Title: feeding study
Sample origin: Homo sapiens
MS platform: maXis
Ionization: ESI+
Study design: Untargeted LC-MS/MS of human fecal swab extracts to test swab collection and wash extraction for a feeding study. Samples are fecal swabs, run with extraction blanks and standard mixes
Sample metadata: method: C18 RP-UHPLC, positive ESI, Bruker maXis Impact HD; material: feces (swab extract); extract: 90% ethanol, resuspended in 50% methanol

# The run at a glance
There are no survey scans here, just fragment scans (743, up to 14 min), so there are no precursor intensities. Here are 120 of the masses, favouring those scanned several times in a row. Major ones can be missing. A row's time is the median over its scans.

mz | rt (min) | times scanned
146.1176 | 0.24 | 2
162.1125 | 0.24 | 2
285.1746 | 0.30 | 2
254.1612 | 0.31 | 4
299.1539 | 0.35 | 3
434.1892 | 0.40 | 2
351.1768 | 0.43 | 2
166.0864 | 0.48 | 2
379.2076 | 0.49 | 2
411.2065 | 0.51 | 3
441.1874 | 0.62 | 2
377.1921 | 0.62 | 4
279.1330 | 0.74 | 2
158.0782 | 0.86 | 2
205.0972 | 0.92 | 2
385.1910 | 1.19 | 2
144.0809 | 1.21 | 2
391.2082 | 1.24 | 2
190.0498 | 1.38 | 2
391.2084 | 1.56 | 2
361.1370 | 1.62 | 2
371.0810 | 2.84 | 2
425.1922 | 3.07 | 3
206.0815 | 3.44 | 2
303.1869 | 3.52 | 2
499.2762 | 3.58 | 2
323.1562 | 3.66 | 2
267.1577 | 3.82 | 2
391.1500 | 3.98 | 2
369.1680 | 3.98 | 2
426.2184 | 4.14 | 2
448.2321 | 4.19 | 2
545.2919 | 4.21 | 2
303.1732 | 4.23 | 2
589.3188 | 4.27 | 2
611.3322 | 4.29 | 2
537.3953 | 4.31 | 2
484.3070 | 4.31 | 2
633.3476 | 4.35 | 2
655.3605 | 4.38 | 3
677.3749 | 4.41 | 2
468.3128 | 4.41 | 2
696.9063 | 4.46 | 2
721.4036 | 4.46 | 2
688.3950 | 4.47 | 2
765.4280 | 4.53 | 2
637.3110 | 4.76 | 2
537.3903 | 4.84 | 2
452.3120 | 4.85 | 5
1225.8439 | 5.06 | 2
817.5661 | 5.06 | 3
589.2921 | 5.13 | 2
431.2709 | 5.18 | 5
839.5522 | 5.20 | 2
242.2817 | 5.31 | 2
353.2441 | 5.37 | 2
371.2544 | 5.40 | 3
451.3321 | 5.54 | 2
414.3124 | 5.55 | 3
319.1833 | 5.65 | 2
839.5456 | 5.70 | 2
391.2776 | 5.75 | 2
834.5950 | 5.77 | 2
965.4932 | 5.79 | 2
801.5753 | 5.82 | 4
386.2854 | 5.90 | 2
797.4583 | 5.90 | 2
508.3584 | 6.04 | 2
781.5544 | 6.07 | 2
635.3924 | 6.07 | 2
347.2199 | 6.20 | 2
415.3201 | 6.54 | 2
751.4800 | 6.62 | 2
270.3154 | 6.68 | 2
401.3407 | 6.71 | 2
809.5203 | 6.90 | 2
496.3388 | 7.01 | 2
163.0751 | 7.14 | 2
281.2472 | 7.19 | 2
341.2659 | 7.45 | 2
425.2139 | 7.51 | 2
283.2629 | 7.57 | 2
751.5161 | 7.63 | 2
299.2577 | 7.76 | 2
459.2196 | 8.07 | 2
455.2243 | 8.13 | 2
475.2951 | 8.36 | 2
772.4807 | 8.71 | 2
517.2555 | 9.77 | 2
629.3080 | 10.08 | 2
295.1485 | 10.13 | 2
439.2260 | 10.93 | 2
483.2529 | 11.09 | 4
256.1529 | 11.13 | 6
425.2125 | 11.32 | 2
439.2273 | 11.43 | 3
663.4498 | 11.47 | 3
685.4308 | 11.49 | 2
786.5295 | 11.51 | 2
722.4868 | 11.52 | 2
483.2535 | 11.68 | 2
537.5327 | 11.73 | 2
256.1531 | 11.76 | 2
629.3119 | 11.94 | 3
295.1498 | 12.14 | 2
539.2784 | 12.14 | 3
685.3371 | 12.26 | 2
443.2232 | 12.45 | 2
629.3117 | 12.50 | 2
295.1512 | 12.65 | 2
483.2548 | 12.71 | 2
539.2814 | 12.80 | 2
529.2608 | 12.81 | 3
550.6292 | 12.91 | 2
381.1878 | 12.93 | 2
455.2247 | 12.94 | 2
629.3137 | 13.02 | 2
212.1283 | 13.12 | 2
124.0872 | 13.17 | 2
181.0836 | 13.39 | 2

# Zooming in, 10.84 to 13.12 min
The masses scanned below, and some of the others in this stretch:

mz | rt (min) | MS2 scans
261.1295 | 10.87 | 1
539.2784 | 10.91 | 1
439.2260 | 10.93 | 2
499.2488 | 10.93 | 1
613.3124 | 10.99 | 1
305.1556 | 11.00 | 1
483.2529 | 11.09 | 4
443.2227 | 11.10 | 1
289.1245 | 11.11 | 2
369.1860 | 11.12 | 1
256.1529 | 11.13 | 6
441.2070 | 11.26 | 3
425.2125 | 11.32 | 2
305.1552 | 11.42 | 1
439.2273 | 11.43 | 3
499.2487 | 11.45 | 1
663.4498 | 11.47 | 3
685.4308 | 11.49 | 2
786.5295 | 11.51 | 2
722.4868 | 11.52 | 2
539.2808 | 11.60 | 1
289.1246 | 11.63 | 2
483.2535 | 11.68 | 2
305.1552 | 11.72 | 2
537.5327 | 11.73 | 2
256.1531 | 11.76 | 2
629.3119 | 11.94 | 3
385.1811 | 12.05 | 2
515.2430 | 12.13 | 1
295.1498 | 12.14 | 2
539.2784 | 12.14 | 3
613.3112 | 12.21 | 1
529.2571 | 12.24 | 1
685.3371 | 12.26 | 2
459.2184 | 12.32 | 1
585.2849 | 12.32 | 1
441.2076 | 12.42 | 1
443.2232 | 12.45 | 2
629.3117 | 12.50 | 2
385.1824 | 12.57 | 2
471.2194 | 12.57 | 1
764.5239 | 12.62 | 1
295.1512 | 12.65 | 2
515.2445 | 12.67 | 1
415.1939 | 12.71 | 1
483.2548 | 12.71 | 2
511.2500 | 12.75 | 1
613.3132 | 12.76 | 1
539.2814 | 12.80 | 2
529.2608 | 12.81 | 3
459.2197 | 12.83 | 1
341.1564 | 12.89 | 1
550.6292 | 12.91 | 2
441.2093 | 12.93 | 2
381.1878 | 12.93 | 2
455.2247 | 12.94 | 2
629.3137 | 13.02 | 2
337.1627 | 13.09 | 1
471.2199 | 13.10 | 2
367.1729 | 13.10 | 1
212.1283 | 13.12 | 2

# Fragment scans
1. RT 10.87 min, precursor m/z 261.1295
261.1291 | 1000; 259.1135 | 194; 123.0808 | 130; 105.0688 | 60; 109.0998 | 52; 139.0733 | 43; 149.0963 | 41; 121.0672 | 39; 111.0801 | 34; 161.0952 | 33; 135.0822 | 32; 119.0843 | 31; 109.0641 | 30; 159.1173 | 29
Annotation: Tentative composition C19H17O+. This scan alone may not settle the call.

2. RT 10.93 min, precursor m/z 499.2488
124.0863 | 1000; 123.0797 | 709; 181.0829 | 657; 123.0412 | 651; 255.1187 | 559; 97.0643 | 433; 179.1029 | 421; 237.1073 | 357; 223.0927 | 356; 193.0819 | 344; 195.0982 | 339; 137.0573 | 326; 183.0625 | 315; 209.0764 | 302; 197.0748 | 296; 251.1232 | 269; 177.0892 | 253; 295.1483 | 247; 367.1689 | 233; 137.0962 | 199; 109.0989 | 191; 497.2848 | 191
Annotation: Tentative composition C23H40NaO10+. (p = 0.56).
Peaks: 251.1232: C12H20NaO4+; 223.0927: C10H16NaO4+; 195.0982: C9H16NaO3+; 193.0819: C9H14NaO3+; 183.0625: C7H12NaO4+; 181.0829: C8H14NaO3+; 179.1029: C9H16NaO2+; 177.0892: C9H14NaO2+; 137.0962: C9H13O+; 97.0643: C6H9O+

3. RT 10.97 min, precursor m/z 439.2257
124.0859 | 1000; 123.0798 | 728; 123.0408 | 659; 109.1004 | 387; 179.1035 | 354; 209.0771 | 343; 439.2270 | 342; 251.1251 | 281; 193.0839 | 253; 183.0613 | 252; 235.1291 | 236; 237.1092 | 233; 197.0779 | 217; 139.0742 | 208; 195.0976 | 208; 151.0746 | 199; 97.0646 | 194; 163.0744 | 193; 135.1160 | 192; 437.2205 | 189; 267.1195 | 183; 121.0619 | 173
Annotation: No confident formula. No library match.

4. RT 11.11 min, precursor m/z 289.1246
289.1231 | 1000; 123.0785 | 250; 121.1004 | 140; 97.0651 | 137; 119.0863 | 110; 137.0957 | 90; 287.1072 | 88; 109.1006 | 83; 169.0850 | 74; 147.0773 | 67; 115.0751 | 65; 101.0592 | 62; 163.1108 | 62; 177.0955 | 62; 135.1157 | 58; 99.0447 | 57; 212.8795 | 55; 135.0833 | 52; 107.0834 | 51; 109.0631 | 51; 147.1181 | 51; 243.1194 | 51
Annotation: Mass differences fit CH2O2 to 243.1194, C6H12O6 to 109.0631. Fragments with one fitting formula: 119.0863 C9H11+. Formula candidates: C11H22NaO7+, score 0.09. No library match.

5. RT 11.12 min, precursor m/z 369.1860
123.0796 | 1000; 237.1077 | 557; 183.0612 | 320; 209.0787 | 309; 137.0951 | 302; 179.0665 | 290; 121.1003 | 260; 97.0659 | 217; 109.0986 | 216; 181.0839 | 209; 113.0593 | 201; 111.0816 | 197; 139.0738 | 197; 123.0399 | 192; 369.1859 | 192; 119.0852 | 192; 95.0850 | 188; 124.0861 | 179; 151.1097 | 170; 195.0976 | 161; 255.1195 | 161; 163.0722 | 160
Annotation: Tentative composition C17H30NaO7+. This scan alone may not settle the call. (p = 0.58).
Peaks: 369.1859: C17H30NaO7+ precursor; 255.1195: C11H20NaO5+; 237.1077: C11H18NaO4+; 195.0976: C9H16NaO3+; 183.0612: C7H12NaO4+; 181.0839: C8H14NaO3+; 179.0665: C8H12NaO3+; 163.0722: C8H12NaO2+; 151.1097: C8H16NaO+; 139.0738: C6H12NaO2+; 119.0852: C9H11+; 113.0593: C6H9O2+; 111.0816: C7H11O+; 97.0659: C6H9O+

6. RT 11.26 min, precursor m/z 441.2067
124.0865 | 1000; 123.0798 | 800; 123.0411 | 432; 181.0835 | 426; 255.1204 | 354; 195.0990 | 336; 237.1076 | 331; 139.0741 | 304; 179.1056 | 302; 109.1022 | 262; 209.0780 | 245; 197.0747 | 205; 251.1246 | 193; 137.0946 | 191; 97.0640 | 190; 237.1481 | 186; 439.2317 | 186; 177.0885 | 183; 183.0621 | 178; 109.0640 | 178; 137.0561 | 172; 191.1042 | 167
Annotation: Fragments with one fitting formula: 109.1022 C8H13+. No confident formula. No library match.

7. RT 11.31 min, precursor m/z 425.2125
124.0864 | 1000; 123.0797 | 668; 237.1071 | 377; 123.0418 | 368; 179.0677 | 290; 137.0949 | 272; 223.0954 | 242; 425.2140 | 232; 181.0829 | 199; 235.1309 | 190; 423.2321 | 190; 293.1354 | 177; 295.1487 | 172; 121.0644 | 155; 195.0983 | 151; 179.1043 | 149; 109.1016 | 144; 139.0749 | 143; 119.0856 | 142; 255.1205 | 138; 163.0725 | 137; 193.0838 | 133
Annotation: Fragments with one fitting formula: 109.1016 C8H13+. No confident formula. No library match.

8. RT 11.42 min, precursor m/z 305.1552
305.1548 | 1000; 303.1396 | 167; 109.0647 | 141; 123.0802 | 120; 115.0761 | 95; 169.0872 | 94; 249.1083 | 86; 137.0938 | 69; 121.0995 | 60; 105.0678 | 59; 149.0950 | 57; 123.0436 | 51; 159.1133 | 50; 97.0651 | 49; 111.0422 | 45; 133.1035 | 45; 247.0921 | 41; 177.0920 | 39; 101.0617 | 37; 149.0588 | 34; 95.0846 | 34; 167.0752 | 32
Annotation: Formula candidates: C12H26NaO7+, score 0.11. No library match.

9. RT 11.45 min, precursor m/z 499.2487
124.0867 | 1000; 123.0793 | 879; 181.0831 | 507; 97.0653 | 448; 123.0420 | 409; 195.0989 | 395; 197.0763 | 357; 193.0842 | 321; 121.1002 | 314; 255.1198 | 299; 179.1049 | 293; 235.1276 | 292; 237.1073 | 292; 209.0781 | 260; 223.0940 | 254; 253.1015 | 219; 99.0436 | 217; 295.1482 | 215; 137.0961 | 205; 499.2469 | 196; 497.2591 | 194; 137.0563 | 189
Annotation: Tentative composition C23H40NaO10+. (p = 0.56).
Peaks: 499.2469: C23H40NaO10+ precursor; 223.0940: C10H16NaO4+; 195.0989: C9H16NaO3+; 193.0842: C9H14NaO3+; 181.0831: C8H14NaO3+; 179.1049: C9H16NaO2+; 137.0961: C9H13O+; 99.0436: C5H7O2+; 97.0653: C6H9O+

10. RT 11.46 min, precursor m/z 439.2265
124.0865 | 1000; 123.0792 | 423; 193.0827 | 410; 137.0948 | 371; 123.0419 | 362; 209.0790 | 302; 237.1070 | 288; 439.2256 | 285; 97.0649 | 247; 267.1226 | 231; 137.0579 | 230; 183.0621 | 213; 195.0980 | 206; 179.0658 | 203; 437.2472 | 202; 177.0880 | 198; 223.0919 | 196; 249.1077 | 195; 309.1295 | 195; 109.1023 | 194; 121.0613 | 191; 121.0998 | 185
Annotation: Fragments with one fitting formula: 109.1023 C8H13+. No confident formula. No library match.

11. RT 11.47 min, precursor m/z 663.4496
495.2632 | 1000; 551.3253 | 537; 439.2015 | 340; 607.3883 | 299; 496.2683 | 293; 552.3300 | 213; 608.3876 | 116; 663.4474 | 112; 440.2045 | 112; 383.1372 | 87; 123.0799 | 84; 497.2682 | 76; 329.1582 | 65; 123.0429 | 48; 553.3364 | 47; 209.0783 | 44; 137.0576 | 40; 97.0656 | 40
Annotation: [M+H]+ of C42H63O4P, probably Tris(2,4-di-tert-butylphenyl)phosphate, CC(C)(C)c1ccc(OP(=O)(Oc2ccc(C(C)(C)C)cc2C(C)(C)C)Oc2ccc(C(C)(C)C)cc2C(C)(C)C)c(C(C)(C)C)c1. (p = 0.82). Class: Organic phosphoric acids and derivatives.
Ranked candidates for C42H63O4P [M+H]+: Tris(2,4-di-tert-butylphenyl)phosphate, CC(C)(C)c1ccc(OP(=O)(Oc2ccc(C(C)(C)C)cc2C(C)(C)C)Oc2ccc(C(C)(C)C)cc2C(C)(C)C)c(C(C)(C)C)c1 (82%); not listed (18%)
Peaks: 663.4474: C42H64O4P+ precursor; 607.3883: C38H56O4P+ (loss of C4H8); 551.3253: C34H48O4P+; 495.2632: C30H40O4P+; 439.2015: C26H32O4P+; 97.0656: C6H9O+

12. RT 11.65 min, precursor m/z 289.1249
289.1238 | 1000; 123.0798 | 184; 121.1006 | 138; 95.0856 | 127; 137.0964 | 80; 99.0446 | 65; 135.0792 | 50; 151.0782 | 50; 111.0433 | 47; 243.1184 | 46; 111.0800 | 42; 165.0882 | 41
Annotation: Mass differences fit CH2O2 to 243.1184. Formula candidates: C17H21O2S+, score 0.44; C11H22NaO7+, score 0.19. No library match.

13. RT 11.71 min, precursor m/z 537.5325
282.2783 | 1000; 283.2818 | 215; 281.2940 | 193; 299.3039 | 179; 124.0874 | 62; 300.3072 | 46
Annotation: [M+H]+ of C34H68N2O2; a weak lead is N-[2-(hexadecanoylamino)ethyl]hexadecanamide, CCCCCCCCCCCCCCCC(=O)NCCNC(=O)CCCCCCCCCCCCCCC or something close to it. (p = 0.65). Class: Fatty Acyls.
Peaks: 299.3039: C18H39N2O+; 282.2783: C18H36NO+; 281.2940: C18H37N2+

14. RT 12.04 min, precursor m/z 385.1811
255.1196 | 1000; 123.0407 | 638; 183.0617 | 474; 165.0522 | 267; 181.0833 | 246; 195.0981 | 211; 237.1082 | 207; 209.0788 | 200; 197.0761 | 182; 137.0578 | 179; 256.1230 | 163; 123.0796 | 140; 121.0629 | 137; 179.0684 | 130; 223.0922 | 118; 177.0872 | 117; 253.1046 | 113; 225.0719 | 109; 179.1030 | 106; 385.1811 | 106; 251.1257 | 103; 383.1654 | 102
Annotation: Tentative composition C17H30NaO8+. (p = 0.60).
Peaks: 385.1811: C17H30NaO8+ precursor; 255.1196: C11H20NaO5+; 253.1046: C11H18NaO5+; 237.1082: C11H18NaO4+; 225.0719: C9H14NaO5+; 223.0922: C10H16NaO4+; 195.0981: C9H16NaO3+; 183.0617: C7H12NaO4+; 181.0833: C8H14NaO3+; 179.1030: C9H16NaO2+; 179.0684: C8H12NaO3+; 177.0872: C9H14NaO2+; 165.0522: C7H10NaO3+; 121.0629: C6H10NaO+

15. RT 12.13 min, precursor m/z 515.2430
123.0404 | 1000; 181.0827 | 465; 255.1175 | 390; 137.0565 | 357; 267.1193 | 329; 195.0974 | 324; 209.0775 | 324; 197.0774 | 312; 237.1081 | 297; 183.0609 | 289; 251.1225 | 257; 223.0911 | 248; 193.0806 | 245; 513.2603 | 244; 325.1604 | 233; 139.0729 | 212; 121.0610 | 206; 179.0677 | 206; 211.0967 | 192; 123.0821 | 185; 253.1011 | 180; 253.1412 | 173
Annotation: Tentative composition C21H35N6O9+. This spectrum alone may not be enough to confirm it. (p = 0.53).
Peaks: 121.0610: C3H9N2O3+

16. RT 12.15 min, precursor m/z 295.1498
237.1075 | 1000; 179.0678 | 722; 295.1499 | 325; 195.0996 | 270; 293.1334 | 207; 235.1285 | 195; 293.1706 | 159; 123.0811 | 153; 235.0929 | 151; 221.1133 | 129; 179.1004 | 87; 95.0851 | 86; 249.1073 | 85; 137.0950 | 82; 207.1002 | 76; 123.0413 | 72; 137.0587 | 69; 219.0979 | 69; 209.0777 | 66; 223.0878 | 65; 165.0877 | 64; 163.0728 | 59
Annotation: Tentative composition C14H24NaO5+. (p = 0.80).
Ranked candidates for C14H24O5 [M+Na]+: 1,2-bis[(4S)-2,2-dimethyl-1,3-dioxolan-4-yl]but-3-en-2-ol, C=CC(O)(CC1COC(C)(C)O1)C1COC(C)(C)O1 (16%); not listed (84%)
Peaks: 295.1499: C14H24NaO5+ precursor; 235.1285: C12H20NaO3+ (loss of C2H4O2); 235.0929: C11H16NaO4+ (loss of C3H8O); 221.1133: C11H18NaO3+ (loss of C3H6O2); 219.0979: C11H16NaO3+ (loss of C3H8O2); 195.0996: C9H16NaO3+; 179.0678: C8H12NaO3+; 165.0877: C8H14NaO2+; 163.0728: C8H12NaO2+; 95.0851: C7H11+

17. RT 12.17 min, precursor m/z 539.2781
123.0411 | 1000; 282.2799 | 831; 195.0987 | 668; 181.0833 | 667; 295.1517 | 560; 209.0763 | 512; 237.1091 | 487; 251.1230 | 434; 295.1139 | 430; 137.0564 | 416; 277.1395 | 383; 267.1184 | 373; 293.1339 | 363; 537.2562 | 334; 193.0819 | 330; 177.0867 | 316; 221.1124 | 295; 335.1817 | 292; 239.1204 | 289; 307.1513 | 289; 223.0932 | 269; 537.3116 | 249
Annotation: Formula candidates: C27H43N2O7S+, score 0.18. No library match.

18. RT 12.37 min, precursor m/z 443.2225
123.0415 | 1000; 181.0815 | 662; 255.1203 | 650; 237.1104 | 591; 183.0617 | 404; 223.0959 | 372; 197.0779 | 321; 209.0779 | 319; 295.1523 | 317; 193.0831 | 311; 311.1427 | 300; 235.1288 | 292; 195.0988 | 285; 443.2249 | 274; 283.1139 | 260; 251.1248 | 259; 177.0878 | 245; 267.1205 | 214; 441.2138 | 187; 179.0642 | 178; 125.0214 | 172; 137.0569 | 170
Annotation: Tentative composition C20H36NaO9+. This scan alone may not settle the call. (p = 0.61).
Peaks: 443.2249: C20H36NaO9+ precursor; 295.1523: C14H24NaO5+; 283.1139: C12H20NaO6+; 267.1205: C12H20NaO5+; 255.1203: C11H20NaO5+; 251.1248: C12H20NaO4+; 235.1288: C12H20NaO3+; 197.0779: C8H14NaO4+; 195.0988: C9H16NaO3+; 193.0831: C9H14NaO3+; 183.0617: C7H12NaO4+; 177.0878: C9H14NaO2+; 125.0214: C4H6NaO3+

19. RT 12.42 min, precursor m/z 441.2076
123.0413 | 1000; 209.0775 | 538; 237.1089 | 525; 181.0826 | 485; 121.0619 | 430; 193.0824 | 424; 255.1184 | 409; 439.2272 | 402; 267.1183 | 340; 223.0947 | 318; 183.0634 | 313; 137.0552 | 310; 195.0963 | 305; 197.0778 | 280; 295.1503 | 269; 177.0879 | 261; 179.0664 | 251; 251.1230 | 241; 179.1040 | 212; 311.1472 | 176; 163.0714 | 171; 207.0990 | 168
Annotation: Mass differences fit C6H10O4 to 295.1503. No confident formula. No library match.

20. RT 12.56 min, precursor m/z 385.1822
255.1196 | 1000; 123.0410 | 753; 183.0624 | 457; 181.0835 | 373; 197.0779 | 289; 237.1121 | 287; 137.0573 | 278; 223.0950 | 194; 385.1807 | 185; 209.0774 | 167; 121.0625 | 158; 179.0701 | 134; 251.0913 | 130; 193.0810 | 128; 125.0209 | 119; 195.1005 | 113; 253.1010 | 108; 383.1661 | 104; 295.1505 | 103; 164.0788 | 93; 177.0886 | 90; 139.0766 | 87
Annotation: Tentative composition C17H30NaO8+. (p = 0.60).
Peaks: 385.1807: C17H30NaO8+ precursor; 295.1505: C14H24NaO5+ (loss of C3H6O3); 255.1196: C11H20NaO5+; 251.0913: C11H16NaO5+; 237.1121: C11H18NaO4+; 223.0950: C10H16NaO4+; 197.0779: C8H14NaO4+; 183.0624: C7H12NaO4+; 181.0835: C8H14NaO3+; 177.0886: C9H14NaO2+; 139.0766: C8H11O2+; 125.0209: C4H6NaO3+; 121.0625: C6H10NaO+

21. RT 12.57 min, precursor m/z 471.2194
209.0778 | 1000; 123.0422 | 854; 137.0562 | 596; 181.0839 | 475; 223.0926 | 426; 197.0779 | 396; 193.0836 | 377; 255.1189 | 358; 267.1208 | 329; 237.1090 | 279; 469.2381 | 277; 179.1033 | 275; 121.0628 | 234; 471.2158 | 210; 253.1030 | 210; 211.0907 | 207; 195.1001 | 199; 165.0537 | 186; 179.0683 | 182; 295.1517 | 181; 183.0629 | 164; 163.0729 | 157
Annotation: No confident formula. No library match.

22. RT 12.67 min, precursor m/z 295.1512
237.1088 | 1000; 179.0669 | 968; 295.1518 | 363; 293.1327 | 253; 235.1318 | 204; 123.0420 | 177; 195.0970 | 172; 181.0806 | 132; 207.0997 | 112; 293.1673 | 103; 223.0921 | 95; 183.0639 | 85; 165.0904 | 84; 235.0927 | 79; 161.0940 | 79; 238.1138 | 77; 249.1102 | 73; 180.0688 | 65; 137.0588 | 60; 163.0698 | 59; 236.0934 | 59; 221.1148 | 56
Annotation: Tentative composition C14H24NaO5+. (p = 0.80).
Ranked candidates for C14H24O5 [M+Na]+: 1,2-bis[(4S)-2,2-dimethyl-1,3-dioxolan-4-yl]but-3-en-2-ol, C=CC(O)(CC1COC(C)(C)O1)C1COC(C)(C)O1 (16%); not listed (84%)
Peaks: 295.1518: C14H24NaO5+ precursor; 249.1102: C12H18NaO4+ (loss of C2H6O); 237.1088: C11H18NaO4+ (loss of C3H6O); 235.1318: C12H20NaO3+ (loss of C2H4O2); 235.0927: C11H16NaO4+ (loss of C3H8O); 221.1148: C11H18NaO3+ (loss of C3H6O2); 207.0997: C10H16NaO3+ (loss of C4H8O2); 179.0669: C8H12NaO3+; 161.0940: C9H14NaO+

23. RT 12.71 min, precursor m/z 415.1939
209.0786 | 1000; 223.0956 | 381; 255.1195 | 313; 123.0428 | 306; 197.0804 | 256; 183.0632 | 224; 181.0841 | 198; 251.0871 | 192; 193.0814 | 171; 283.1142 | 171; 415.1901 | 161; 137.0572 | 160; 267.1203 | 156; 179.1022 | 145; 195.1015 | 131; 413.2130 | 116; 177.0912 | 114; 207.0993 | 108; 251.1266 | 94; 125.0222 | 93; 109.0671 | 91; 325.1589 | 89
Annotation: Tentative composition C18H32NaO9+. Another ion of the same compound would help confirm this. (p = 0.53).
Peaks: 415.1901: C18H32NaO9+ precursor; 283.1142: C12H20NaO6+; 267.1203: C12H20NaO5+; 255.1195: C11H20NaO5+; 251.1266: C12H20NaO4+; 251.0871: C11H16NaO5+; 207.0993: C10H16NaO3+; 183.0632: C7H12NaO4+; 181.0841: C8H14NaO3+; 177.0912: C11H13O2+

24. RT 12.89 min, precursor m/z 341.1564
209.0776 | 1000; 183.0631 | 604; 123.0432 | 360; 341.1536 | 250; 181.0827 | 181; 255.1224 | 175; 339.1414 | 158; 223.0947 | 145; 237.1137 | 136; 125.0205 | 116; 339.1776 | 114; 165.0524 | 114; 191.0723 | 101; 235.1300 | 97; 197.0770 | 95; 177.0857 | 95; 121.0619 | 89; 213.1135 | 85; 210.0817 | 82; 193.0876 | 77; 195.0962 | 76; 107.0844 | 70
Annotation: Tentative composition C15H26NaO7+. This spectrum alone may not be enough to confirm it. (p = 0.66).
Peaks: 341.1536: C15H26NaO7+ precursor; 237.1137: C13H17O4+; 235.1300: C12H20NaO3+; 213.1135: C11H17O4+; 197.0770: C8H14NaO4+; 183.0631: C7H12NaO4+; 181.0827: C8H14NaO3+; 165.0524: C7H10NaO3+; 125.0205: C4H6NaO3+; 121.0619: C6H10NaO+

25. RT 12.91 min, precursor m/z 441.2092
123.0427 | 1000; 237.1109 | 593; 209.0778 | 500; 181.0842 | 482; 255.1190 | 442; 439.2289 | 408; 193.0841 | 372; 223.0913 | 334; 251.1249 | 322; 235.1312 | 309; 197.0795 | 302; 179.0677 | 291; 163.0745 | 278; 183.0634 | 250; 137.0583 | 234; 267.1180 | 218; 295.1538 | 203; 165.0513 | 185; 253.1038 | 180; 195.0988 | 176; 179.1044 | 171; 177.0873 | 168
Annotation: Mass differences fit C6H10O4 to 295.1538. No confident formula. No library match.

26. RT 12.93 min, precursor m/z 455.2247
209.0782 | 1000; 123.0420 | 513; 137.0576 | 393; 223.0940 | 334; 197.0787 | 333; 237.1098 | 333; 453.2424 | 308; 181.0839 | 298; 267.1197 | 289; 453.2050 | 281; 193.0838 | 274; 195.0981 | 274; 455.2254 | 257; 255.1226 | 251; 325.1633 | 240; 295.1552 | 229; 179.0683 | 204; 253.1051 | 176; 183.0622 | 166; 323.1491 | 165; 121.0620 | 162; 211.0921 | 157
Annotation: Likely formula C21H36O9 ([M+Na]+, ion C21H36NaO9+). This scan alone may not settle the call. (p = 0.78).
Peaks: 455.2254: C21H36NaO9+ precursor; 323.1491: C15H24NaO6+; 267.1197: C12H20NaO5+; 237.1098: C11H18NaO4+; 223.0940: C10H16NaO4+; 197.0787: C8H14NaO4+; 195.0981: C9H16NaO3+; 193.0838: C9H14NaO3+; 183.0622: C7H12NaO4+; 181.0839: C8H14NaO3+; 179.0683: C8H12NaO3+; 121.0620: C6H10NaO+

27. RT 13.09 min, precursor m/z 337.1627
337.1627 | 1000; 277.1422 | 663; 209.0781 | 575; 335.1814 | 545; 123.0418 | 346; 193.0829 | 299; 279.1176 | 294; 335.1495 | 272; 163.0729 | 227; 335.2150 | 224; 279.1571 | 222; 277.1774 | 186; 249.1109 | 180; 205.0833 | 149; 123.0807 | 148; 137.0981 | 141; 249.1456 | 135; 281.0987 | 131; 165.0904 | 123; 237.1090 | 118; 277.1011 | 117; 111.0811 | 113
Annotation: Tentative composition C16H26NaO6+. This spectrum alone may not be enough to confirm it. (p = 0.63).
Peaks: 337.1627: C16H26NaO6+ precursor; 281.0987: C12H18NaO6+ (loss of C4H8); 277.1422: C14H22NaO4+ (loss of C2H4O2); 249.1456: C13H22NaO3+ (loss of C3H4O3); 237.1090: C11H18NaO4+; 205.0833: C10H14NaO3+; 193.0829: C9H14NaO3+; 163.0729: C8H12NaO2+; 111.0811: C7H11O+

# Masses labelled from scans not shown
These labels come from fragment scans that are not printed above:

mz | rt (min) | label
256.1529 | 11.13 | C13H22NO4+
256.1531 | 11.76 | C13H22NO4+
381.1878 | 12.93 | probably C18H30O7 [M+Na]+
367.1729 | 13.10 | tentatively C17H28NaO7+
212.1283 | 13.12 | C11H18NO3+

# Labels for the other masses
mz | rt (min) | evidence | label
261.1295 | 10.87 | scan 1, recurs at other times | tentatively C19H17O+ (perhaps background, or a peak's tail)
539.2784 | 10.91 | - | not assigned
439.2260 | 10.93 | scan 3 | not assigned
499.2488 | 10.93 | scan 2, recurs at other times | tentatively C23H40NaO10+ (perhaps background, or a peak's tail)
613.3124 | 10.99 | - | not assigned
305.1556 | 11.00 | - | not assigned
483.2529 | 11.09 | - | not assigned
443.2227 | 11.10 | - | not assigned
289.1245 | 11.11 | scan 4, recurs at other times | not assigned (perhaps background, or a peak's tail)
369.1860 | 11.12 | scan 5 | tentatively C17H30NaO7+
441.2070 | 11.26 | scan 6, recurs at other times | not assigned (perhaps background, or a peak's tail)
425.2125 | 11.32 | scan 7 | not assigned
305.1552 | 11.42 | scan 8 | not assigned
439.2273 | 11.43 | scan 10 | not assigned
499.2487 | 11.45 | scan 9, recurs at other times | tentatively C23H40NaO10+ (perhaps background, or a peak's tail)
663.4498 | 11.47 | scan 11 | likely Tris(2,4-di-tert-butylphenyl)phosphate, C42H63O4P [M+H]+, usually a lab contaminant
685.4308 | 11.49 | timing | probably [M+Na]+ of the molecule that gives 663.4498 (likely Tris(2,4-di-tert-butylphenyl)phosphate), usually a lab contaminant
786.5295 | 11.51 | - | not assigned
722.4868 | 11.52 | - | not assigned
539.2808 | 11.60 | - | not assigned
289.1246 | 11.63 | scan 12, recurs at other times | not assigned (perhaps background, or a peak's tail)
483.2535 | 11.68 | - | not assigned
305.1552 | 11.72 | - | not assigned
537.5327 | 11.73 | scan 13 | tentatively N-[2-(hexadecanoylamino)ethyl]hexadecanamide or an isomer, C34H68N2O2 [M+H]+, usually a lab contaminant
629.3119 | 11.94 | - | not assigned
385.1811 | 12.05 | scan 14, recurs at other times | tentatively C17H30NaO8+ (perhaps background, or a peak's tail)
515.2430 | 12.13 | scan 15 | tentatively C21H35N6O9+
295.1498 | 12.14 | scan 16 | tentatively C14H24NaO5+
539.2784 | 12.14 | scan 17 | not assigned
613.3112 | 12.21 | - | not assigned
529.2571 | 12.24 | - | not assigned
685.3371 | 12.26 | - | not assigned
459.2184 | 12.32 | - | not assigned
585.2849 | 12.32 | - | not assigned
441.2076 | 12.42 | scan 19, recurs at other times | not assigned (perhaps background, or a peak's tail)
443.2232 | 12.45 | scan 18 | tentatively C20H36NaO9+
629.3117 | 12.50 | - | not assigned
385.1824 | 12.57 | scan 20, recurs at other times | tentatively C17H30NaO8+ (perhaps background, or a peak's tail)
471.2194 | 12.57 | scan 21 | not assigned
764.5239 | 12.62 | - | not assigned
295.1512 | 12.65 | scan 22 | tentatively C14H24NaO5+
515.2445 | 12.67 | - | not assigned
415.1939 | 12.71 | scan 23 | tentatively C18H32NaO9+
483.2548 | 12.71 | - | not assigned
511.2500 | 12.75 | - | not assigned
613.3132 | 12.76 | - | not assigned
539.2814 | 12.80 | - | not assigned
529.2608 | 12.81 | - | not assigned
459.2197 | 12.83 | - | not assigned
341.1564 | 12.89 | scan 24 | tentatively C15H26NaO7+
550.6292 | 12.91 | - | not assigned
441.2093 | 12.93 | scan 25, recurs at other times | not assigned (perhaps background, or a peak's tail)
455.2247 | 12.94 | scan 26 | probably C21H36O9 [M+Na]+
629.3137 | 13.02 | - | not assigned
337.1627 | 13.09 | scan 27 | tentatively C16H26NaO6+
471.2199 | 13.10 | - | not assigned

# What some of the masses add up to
- At 11.47 min, 2 masses probably come from one molecule, likely Tris(2,4-di-tert-butylphenyl)phosphate (C42H63O4P), usually a lab contaminant: 663.4498 [M+H]+ and 685.4308 [M+Na]+.